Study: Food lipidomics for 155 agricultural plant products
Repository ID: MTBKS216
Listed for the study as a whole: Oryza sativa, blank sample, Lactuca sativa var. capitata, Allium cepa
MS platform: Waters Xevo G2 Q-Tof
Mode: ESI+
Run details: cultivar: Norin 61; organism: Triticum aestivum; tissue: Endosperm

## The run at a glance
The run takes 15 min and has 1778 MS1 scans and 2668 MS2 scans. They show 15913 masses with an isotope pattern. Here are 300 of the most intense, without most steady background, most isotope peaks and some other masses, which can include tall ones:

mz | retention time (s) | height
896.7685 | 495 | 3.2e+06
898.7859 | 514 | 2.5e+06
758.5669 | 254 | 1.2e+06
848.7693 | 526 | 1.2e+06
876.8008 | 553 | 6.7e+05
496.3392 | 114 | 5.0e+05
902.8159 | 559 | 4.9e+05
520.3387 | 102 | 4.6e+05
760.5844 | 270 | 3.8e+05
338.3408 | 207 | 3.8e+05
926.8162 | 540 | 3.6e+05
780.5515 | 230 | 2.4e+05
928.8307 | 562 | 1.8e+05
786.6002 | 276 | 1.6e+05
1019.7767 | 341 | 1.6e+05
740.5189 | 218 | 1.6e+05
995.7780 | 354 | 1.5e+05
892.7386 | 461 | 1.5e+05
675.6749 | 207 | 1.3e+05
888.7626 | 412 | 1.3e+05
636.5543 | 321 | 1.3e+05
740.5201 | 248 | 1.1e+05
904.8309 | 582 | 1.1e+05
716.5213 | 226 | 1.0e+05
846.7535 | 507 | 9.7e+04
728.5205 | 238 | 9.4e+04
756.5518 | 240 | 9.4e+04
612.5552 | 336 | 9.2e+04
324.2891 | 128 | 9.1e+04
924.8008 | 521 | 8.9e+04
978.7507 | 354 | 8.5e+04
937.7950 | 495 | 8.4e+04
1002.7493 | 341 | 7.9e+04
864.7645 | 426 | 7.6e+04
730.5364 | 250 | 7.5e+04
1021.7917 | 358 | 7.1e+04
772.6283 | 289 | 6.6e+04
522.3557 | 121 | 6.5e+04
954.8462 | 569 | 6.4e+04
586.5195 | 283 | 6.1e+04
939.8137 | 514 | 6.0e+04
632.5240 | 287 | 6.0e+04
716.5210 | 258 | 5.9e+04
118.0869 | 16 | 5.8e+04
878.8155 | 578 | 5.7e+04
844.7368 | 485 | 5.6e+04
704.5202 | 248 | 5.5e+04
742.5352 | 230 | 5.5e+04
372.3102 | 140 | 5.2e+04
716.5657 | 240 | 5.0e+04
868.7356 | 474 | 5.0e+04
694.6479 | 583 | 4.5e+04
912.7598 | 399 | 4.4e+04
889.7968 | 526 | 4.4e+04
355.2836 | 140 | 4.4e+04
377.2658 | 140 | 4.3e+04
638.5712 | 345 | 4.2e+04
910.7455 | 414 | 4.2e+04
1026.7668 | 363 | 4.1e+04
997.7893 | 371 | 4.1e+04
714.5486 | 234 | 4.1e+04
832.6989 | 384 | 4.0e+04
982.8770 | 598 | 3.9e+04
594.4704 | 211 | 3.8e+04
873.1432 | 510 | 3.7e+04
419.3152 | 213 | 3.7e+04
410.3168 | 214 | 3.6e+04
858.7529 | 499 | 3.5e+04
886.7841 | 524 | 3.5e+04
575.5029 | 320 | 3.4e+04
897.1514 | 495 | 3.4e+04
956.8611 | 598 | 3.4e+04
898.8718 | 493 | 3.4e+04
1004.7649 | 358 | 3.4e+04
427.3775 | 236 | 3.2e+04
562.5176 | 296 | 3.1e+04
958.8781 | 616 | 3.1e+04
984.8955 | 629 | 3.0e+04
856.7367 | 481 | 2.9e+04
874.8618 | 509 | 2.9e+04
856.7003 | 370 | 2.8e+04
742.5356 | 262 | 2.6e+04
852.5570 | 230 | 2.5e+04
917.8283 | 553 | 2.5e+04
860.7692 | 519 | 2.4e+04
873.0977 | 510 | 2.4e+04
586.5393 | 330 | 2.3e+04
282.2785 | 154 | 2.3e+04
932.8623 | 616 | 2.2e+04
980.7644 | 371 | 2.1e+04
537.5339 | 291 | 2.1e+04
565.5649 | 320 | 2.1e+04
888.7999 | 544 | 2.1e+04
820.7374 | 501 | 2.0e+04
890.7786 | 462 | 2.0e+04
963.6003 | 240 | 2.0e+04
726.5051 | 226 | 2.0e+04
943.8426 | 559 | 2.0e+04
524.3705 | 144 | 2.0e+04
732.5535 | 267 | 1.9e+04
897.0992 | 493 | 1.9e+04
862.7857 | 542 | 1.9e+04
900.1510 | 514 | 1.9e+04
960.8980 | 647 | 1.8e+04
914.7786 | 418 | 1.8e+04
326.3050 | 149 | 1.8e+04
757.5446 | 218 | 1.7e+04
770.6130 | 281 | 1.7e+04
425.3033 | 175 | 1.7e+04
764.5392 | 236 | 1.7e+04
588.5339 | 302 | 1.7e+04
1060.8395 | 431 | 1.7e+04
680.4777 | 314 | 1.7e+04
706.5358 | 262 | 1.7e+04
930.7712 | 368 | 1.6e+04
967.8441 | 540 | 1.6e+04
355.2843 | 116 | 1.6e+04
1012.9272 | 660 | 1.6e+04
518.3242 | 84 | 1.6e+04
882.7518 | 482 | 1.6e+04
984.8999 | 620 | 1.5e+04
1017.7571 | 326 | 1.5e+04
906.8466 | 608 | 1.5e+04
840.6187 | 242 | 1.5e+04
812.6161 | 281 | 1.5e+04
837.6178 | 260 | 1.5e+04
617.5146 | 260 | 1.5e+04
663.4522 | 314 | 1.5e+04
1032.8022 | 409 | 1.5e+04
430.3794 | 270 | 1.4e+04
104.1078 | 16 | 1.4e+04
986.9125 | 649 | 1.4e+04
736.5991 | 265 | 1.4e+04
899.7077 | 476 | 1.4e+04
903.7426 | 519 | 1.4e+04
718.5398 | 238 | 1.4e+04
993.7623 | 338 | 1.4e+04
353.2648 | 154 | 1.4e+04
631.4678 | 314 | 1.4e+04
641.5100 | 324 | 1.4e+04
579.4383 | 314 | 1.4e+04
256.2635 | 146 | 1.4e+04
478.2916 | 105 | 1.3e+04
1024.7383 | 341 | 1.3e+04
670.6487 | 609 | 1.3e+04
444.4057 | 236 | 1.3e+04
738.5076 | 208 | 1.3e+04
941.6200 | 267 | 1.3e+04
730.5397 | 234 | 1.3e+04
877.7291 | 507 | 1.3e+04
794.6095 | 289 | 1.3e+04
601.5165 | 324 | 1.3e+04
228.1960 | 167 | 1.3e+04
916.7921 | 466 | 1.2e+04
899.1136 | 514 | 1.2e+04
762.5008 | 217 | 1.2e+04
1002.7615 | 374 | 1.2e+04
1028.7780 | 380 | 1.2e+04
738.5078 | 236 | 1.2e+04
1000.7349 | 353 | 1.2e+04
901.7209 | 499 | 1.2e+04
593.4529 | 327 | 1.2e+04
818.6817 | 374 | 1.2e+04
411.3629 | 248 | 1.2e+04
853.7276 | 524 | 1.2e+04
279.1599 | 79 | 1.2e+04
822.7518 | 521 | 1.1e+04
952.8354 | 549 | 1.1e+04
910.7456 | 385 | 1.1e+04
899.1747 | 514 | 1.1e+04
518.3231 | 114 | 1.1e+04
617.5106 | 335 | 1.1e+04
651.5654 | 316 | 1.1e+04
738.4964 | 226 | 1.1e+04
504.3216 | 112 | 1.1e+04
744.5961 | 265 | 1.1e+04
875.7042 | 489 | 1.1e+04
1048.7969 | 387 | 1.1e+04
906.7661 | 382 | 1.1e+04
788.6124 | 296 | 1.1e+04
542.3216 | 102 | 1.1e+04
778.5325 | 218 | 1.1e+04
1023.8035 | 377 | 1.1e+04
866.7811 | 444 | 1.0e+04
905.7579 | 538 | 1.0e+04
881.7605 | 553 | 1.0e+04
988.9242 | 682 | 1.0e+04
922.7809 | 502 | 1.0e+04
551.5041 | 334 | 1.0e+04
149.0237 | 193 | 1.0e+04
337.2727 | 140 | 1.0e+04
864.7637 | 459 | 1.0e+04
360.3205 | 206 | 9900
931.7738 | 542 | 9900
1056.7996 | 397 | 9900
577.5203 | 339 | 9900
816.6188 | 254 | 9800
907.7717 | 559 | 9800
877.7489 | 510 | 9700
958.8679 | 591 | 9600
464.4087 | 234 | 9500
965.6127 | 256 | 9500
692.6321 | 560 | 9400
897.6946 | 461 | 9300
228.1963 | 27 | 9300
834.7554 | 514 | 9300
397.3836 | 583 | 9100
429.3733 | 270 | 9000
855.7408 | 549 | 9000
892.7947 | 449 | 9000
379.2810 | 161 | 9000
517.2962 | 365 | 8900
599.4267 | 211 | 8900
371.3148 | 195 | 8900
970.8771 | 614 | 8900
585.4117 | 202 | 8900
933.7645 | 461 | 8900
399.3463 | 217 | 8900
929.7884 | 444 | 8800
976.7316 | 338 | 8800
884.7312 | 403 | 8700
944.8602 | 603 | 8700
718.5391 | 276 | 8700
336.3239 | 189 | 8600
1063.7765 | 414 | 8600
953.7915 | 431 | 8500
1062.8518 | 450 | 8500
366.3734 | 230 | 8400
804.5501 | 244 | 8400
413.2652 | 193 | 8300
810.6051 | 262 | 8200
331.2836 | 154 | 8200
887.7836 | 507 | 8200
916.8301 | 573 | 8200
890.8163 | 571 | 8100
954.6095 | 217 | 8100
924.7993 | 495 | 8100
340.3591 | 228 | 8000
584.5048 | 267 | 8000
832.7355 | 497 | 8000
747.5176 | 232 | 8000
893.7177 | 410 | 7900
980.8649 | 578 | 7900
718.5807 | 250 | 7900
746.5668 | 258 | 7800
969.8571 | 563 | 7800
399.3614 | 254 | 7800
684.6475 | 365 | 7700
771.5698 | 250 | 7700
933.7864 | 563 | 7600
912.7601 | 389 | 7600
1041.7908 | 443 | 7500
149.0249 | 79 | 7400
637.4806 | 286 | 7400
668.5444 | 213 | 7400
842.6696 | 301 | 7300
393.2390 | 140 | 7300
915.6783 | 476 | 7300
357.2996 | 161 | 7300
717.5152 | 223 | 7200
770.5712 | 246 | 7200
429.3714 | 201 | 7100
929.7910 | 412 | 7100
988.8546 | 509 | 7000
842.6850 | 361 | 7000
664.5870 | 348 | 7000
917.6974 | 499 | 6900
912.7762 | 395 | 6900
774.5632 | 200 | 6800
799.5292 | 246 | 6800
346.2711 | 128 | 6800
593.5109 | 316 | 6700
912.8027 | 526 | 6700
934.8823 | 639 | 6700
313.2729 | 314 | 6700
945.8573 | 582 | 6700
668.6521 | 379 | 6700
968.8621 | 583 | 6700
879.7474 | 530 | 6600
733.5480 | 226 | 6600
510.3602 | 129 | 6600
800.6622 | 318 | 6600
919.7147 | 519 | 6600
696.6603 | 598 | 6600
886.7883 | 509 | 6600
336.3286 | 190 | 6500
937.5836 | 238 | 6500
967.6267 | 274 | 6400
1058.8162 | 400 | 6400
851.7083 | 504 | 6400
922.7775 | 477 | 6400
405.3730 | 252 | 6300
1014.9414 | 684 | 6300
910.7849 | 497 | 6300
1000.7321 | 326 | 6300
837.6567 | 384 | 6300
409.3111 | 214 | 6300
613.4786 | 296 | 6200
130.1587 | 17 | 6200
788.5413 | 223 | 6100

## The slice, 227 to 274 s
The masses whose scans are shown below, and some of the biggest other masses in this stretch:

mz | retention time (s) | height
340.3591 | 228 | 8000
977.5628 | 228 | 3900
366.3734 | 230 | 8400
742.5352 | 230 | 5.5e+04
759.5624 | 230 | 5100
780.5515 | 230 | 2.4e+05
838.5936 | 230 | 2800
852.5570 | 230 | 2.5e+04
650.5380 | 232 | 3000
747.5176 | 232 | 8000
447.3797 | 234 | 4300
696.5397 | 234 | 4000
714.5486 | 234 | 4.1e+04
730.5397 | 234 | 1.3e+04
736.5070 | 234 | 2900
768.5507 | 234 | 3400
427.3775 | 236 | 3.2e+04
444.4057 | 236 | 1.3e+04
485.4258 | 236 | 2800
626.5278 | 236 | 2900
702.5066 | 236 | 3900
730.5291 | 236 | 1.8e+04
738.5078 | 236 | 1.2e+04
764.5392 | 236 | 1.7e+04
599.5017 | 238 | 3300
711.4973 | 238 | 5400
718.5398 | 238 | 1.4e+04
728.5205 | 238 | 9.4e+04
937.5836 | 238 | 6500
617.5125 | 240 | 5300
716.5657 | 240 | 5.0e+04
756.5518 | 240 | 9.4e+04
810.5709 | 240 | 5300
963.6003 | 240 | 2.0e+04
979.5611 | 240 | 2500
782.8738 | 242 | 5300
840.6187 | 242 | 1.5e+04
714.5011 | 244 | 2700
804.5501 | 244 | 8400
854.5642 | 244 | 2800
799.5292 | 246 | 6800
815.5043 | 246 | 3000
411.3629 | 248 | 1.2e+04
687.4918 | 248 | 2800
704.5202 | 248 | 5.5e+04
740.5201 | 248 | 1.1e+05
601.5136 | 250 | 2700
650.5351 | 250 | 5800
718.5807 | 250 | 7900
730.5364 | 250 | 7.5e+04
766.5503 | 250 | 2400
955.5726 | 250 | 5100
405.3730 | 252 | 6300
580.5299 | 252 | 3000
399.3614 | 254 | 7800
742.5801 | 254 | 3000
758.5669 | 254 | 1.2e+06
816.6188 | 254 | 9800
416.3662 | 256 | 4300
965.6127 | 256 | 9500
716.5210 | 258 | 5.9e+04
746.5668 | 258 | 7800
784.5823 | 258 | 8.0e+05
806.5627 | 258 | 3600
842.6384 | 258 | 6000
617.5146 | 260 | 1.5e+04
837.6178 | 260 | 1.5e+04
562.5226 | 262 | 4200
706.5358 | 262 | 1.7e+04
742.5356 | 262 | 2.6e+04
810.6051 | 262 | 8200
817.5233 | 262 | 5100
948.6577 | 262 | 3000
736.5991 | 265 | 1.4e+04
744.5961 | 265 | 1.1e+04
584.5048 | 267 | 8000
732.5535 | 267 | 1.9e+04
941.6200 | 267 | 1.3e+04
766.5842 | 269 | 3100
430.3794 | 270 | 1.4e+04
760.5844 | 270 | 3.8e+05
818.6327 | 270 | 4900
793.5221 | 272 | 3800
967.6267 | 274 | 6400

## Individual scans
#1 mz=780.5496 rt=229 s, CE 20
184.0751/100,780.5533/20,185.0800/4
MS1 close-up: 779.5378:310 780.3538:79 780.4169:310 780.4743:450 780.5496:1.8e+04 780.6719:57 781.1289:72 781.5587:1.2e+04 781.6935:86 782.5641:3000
Ion C44H79NO8P+, likely [M+H]+ of C44H78NO8P; structure open.

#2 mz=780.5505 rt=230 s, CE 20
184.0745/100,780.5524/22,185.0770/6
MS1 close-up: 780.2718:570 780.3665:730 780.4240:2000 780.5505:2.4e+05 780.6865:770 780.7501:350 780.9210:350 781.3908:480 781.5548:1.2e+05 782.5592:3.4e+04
Ion C44H79NO8P+, likely [M+H]+ of C44H78NO8P; structure open. Class: Glycerophospholipids.

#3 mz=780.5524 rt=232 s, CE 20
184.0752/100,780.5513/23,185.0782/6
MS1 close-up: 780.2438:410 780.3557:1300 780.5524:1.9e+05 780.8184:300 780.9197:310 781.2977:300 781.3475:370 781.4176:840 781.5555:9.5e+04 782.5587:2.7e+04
Ion C44H79NO8P+, likely [M+H]+ of C44H78NO8P; structure open. Class: Glycerophospholipids.

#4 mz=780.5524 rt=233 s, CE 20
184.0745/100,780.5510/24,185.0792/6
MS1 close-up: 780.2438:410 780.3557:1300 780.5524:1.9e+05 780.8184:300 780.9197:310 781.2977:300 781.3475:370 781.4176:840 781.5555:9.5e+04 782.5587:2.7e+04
Ion C44H79NO8P+, likely [M+H]+ of C44H78NO8P; structure open. Class: Glycerophospholipids.

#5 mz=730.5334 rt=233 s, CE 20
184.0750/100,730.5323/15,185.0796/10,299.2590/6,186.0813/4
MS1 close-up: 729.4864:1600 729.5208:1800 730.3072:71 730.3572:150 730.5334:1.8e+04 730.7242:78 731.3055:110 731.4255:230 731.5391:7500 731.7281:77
Level 3: PC 32:2 | C40H76NO8P | [M+H]+. Sum composition; the individual chains are not resolved.

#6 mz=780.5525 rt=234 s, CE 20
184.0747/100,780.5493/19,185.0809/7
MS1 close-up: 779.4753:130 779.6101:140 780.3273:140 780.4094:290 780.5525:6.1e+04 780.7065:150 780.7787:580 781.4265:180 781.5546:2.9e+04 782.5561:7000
PC 36:5, C44H78NO8P, [M+H]+; phosphatidylcholine by its class-specific fragments.

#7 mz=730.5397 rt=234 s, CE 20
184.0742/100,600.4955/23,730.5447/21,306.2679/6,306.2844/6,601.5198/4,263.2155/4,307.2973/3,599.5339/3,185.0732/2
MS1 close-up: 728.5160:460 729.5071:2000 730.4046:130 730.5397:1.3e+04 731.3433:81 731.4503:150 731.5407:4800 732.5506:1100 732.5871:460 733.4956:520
[M+H]+ of PC 32:2, C40H76NO8P (rule-based lipid annotation).

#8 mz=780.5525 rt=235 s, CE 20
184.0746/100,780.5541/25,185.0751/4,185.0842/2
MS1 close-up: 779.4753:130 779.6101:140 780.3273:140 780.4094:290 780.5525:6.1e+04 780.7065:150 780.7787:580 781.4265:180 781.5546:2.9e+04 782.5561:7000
Ion C44H79NO8P+, likely [M+H]+ of C44H78NO8P; structure open. Class: Glycerophospholipids.

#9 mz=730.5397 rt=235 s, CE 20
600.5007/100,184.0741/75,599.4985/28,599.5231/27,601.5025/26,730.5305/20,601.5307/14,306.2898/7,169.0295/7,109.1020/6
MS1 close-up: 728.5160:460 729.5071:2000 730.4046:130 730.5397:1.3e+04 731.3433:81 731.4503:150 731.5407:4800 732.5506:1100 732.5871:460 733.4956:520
Assigned ions: 601.5307 C36H74O4P+, 600.5007 C38H66NO4+, 184.0741 C5H15NO4P+. Level 3: PC 32:2 | C40H76NO8P | [M+H]+.

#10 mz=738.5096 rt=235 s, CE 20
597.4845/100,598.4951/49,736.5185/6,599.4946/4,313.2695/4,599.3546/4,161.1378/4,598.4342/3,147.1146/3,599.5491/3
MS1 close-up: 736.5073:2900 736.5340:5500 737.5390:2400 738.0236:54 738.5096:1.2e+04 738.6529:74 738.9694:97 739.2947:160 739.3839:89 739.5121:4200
phosphatidylethanolamine; PE 36:5; C41H72NO8P; [M+H]+.

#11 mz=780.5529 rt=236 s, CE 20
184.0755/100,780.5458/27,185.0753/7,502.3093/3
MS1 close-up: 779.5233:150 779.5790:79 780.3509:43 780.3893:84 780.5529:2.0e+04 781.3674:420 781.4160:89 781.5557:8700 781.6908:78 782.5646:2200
Ion C44H79NO8P+, likely [M+H]+ of C44H78NO8P; structure open. Class: Glycerophospholipids.

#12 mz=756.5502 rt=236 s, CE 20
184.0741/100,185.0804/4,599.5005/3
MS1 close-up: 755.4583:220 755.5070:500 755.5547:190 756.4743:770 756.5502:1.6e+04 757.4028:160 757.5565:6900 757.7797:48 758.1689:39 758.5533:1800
phosphatidylcholine; PC 34:3; C42H78NO8P; [M+H]+.

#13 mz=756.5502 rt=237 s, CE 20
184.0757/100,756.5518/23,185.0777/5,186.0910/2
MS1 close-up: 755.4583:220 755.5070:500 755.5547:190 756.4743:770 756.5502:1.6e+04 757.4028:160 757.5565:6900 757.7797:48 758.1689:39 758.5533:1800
Ion C42H79NO8P+, likely [M+H]+ of C42H78NO8P; structure open. Class: Glycerophospholipids.

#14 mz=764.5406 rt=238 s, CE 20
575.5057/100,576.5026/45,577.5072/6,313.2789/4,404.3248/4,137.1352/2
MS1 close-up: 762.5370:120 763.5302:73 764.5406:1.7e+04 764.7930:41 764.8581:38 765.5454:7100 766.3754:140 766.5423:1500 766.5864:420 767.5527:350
PG 34:2, C40H75O10P, [M+NH4]+; phosphatidylglycerol (or its isomer BMP) by its class-specific fragments. Only the total of carbons and double bonds is known.

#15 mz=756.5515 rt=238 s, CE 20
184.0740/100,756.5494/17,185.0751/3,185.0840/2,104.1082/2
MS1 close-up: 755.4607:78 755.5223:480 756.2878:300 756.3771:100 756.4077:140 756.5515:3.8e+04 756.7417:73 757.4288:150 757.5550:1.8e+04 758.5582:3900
Fragments are those of a phosphatidylcholine. Mass fits PC 34:3, C42H78NO8P, as [M+H]+. Sum composition; the individual chains are not resolved.

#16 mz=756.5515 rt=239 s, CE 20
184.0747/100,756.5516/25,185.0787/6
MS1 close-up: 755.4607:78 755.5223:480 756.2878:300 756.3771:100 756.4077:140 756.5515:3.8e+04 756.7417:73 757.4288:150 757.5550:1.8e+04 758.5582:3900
Ion C42H79NO8P+, likely [M+H]+ of C42H78NO8P; structure open. Class: Glycerophospholipids.

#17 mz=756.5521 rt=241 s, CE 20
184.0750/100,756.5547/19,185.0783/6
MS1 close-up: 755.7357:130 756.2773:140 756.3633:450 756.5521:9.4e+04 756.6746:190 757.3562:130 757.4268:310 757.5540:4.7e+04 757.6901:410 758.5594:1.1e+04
Ion C42H79NO8P+, likely [M+H]+ of C42H78NO8P; structure open. Class: Glycerophospholipids.

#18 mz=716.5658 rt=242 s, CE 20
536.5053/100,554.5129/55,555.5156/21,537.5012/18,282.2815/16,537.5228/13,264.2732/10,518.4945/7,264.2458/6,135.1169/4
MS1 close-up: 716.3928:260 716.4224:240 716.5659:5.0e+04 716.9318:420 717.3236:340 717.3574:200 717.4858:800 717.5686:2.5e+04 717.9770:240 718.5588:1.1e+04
Ion C40H78NO9+, likely [M+H]+ of C40H77NO9; structure open. Class: Sphingolipids.

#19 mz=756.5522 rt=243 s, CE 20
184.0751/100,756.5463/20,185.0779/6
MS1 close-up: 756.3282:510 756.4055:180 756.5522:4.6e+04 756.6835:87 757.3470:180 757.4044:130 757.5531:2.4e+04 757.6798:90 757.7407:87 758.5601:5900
Ion C42H79NO8P+, likely [M+H]+ of C42H78NO8P; structure open. Class: Glycerophospholipids.

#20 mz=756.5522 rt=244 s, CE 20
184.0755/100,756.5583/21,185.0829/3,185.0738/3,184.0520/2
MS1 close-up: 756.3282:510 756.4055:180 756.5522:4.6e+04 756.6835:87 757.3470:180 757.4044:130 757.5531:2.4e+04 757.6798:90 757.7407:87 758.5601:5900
Ion C42H79NO8P+, likely [M+H]+ of C42H78NO8P; structure open. Class: Glycerophospholipids.

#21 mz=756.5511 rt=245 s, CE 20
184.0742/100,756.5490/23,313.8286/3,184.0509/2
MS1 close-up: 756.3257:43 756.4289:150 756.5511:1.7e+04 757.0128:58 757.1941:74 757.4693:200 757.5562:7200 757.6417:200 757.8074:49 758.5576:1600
Fragments are those of a phosphatidylcholine. Mass fits PC 34:3, C42H78NO8P, as [M+H]+. Sum composition; the individual chains are not resolved.

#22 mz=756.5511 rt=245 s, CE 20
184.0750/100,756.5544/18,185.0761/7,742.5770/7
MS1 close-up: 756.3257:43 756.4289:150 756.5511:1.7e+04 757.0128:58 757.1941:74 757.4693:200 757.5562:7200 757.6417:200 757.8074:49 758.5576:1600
[M+H]+ of PC 34:3, C42H78NO8P (rule-based lipid annotation). Sum composition; the individual chains are not resolved.

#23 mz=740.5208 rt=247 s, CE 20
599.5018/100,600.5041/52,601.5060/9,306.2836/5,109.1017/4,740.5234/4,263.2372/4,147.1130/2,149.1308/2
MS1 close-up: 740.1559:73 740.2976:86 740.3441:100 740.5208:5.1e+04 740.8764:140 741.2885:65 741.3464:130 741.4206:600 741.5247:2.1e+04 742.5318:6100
Lipid: PE 36:4 (C41H74NO8P, [M+H]+). Sum composition; the individual chains are not resolved.

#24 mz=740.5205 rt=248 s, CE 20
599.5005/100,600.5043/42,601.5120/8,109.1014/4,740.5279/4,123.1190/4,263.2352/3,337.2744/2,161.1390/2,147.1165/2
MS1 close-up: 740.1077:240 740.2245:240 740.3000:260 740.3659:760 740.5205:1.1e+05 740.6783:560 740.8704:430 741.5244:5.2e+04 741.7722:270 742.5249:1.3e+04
Fragments are those of a phosphatidylethanolamine. Mass fits PE 36:4, C41H74NO8P, as [M+H]+.

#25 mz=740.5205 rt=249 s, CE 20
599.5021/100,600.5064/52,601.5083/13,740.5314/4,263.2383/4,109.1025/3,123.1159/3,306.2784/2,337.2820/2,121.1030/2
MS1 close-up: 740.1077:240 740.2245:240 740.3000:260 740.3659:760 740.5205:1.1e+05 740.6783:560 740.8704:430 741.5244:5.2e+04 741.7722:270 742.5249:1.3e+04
PE 36:4, C41H74NO8P, [M+H]+; phosphatidylethanolamine by its class-specific fragments. Sum composition; the individual chains are not resolved.

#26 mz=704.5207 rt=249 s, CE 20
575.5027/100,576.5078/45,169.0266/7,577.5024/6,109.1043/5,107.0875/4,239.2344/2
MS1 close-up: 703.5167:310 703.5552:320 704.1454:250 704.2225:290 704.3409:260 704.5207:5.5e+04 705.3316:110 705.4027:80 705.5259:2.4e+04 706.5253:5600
Composition C38H75NO8P+; not identified further. Class: Glycerophospholipids.

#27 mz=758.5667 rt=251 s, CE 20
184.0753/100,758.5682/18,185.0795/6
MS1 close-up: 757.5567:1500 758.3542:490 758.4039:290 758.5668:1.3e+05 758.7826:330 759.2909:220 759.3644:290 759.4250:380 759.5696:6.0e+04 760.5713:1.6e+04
Ion C42H81NO8P+, likely [M+H]+ of C42H80NO8P; structure open. Class: Glycerophospholipids.

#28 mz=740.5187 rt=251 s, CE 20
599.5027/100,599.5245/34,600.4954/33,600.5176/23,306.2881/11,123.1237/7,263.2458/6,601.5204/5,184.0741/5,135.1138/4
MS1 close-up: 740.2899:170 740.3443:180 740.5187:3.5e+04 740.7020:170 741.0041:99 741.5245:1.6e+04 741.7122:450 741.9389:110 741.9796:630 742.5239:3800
Level 3: PE 36:4 | C41H74NO8P | [M+H]+.

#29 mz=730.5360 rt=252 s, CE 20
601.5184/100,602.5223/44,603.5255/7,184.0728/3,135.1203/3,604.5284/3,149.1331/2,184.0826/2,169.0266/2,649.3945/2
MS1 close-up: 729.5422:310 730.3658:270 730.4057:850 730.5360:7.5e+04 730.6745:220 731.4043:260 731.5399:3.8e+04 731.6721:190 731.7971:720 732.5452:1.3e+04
Composition C40H77NO8P+; not identified further. Class: Glycerophospholipids.

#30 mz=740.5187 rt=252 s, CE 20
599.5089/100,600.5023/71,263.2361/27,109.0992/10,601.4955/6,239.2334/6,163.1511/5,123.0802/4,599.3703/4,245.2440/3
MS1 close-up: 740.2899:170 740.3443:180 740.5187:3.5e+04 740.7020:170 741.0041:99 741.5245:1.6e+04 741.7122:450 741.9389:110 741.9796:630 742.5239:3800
Fragment formulas: 601.4955 C35H70O5P+, 263.2361 C18H31O+, 123.0802 C8H11O+. phosphatidylethanolamine; PE 36:4; C41H74NO8P; [M+H]+. Only the total of carbons and double bonds is known.

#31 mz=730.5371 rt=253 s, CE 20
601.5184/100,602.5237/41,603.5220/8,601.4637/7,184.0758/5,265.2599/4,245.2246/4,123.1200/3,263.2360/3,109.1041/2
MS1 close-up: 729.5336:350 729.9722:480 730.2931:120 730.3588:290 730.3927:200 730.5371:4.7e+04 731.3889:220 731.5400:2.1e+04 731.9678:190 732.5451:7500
Composition C40H77NO8P+; not identified further. Class: Glycerophospholipids.

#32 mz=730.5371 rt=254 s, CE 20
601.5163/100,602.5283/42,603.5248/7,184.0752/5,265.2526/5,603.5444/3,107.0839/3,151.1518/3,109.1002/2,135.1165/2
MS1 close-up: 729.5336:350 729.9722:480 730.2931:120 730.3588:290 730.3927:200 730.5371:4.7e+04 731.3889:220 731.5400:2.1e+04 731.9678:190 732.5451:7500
Fragment formulas: 602.5283 C35H73NO4P+, 601.5163 C39H69O4+, 184.0752 C12H10NO+. Composition C40H77NO8P+; not identified further.

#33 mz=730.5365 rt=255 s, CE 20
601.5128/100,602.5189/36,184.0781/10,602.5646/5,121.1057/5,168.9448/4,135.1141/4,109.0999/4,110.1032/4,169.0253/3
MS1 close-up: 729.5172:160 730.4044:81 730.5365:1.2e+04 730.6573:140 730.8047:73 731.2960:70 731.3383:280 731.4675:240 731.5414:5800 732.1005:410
Composition C40H77NO8P+; not identified further. Class: Glycerophospholipids.

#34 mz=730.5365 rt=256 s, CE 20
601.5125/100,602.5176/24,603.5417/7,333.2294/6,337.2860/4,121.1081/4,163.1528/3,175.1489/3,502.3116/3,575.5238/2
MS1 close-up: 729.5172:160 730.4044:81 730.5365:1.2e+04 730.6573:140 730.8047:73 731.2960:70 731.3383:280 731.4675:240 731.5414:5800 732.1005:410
Composition C40H77NO8P+; not identified further.

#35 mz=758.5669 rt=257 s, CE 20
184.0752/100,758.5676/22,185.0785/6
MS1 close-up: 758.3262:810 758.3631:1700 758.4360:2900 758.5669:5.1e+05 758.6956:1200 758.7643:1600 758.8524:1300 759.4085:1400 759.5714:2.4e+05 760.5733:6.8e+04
Ion C42H81NO8P+, likely [M+H]+ of C42H80NO8P; structure open. Class: Glycerophospholipids.

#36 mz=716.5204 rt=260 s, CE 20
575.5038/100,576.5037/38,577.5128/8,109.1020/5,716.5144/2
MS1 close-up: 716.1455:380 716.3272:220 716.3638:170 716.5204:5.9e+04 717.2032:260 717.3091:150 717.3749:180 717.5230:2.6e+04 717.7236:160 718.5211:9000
Level 3: PE 34:2 | C39H74NO8P | [M+H]+. Only the total of carbons and double bonds is known.

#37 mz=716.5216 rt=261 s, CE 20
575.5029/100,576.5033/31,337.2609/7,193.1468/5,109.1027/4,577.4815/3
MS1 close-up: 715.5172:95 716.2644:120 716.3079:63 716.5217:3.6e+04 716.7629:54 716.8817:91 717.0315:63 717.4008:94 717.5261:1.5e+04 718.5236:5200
phosphatidylethanolamine; PE 34:2; C39H74NO8P; [M+H]+. Sum composition; the individual chains are not resolved.

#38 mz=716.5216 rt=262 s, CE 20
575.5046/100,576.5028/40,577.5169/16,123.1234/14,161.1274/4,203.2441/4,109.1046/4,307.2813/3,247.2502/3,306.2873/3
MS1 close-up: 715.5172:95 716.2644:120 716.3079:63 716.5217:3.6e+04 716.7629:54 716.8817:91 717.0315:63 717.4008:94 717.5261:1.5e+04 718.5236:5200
Fragments: 577.5169 C37H69O4+, 575.5046 C37H67O4+. phosphatidylethanolamine; PE 34:2; C39H74NO8P; [M+H]+. Only the total of carbons and double bonds is known.

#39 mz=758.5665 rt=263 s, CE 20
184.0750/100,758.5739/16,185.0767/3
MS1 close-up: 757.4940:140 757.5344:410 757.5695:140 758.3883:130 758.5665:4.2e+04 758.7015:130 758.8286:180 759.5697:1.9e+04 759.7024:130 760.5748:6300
Ion C42H81NO8P+, likely [M+H]+ of C42H80NO8P; structure open. Class: Glycerophospholipids.

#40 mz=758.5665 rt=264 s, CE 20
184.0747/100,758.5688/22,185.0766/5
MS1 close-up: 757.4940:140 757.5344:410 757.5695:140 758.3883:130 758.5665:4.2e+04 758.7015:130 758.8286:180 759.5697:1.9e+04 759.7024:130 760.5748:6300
Ion C42H81NO8P+, likely [M+H]+ of C42H80NO8P; structure open. Class: Glycerophospholipids.

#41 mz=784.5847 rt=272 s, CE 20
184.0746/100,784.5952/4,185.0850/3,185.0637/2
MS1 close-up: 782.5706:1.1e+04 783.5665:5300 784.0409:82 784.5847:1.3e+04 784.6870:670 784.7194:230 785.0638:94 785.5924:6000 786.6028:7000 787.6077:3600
Ion C44H83NO8P+, likely [M+H]+ of C44H82NO8P; structure open.

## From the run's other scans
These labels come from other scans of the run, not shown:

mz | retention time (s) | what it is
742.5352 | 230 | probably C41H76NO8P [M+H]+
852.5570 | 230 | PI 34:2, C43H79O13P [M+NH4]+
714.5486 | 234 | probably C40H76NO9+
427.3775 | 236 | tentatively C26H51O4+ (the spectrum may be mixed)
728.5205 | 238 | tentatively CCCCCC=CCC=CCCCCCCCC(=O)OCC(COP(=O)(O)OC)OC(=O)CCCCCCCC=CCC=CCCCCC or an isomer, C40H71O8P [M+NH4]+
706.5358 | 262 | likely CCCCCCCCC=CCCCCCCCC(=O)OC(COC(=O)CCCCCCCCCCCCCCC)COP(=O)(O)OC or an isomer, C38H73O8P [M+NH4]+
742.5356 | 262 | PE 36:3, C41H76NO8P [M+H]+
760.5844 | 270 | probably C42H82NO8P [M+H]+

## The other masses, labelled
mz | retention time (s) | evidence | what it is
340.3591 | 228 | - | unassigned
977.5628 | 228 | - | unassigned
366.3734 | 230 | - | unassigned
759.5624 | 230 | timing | probably [M+NH4]+ of the molecule that gives 742.5352 (C41H76NO8P)
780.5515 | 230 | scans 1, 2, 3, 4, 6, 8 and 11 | PC 36:5, C44H78NO8P [M+H]+
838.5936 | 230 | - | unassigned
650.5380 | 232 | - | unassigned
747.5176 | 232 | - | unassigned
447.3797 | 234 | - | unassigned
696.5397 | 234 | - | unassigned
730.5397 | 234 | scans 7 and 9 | PC 32:2, C40H76NO8P [M+H]+
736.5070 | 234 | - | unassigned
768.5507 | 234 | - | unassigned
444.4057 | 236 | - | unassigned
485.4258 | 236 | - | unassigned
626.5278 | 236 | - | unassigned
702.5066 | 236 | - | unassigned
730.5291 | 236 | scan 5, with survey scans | probably an isotope peak of 728.5205, and not the ion that its scan alone suggests
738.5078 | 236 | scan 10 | PE 36:5, C41H72NO8P [M+H]+
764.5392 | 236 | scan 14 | PG 34:2 or its isomer BMP, C40H75O10P [M+NH4]+
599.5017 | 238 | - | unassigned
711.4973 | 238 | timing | probably [M+H]+ of the molecule that gives 728.5205 (C40H71O8P)
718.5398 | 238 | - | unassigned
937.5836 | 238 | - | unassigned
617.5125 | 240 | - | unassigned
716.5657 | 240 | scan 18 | probably C40H77NO9 [M+H]+
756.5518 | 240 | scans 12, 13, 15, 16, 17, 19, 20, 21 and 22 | PC 34:3, C42H78NO8P [M+H]+
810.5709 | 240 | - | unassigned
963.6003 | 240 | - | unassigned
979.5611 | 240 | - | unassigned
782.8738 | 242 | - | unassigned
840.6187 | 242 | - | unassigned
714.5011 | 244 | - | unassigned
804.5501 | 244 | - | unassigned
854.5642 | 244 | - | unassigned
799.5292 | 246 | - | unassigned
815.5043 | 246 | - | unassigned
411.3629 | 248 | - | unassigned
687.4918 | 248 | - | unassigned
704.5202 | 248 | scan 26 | C38H75NO8P+
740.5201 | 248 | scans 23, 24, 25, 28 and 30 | PE 36:4, C41H74NO8P [M+H]+
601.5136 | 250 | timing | probably an in-source fragment of the molecule that gives 730.5364 (C40H77NO8P+)
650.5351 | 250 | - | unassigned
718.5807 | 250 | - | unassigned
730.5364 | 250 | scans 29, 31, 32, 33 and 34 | C40H77NO8P+
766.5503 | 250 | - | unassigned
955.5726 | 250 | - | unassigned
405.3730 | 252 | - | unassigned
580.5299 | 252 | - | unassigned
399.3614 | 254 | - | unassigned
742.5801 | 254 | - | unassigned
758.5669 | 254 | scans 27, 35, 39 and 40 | probably C42H80NO8P [M+H]+
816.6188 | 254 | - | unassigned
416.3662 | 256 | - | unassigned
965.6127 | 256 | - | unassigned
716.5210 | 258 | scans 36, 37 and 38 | PE 34:2, C39H74NO8P [M+H]+
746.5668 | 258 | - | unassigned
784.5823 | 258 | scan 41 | probably C44H82NO8P [M+H]+
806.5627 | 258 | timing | probably [M+Na]+ of the molecule that gives 784.5823 (C44H82NO8P)
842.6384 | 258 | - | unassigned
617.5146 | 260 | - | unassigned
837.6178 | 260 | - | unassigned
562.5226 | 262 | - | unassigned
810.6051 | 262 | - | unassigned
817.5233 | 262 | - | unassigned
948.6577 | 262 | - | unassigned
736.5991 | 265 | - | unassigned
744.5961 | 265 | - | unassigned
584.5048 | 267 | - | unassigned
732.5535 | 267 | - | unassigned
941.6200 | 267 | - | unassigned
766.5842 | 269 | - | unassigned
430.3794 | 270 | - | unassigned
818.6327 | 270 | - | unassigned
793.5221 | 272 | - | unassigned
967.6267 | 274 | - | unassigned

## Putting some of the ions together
- At 230 s, 2 masses probably come from one molecule, C41H76NO8P: 742.5352 [M+H]+ and 759.5624 [M+NH4]+.
- At 238 s, 2 masses probably come from one molecule, tentatively CCCCCC=CCC=CCCCCCCCC(=O)OCC(COP(=O)(O)OC)OC(=O)CCCCCCCC=CCC=CCCCCC or an isomer (C40H71O8P): 728.5205 [M+NH4]+ and 711.4973 [M+H]+.
- At 258 s, 2 masses probably come from one molecule, C44H82NO8P: 784.5823 [M+H]+ and 806.5627 [M+Na]+.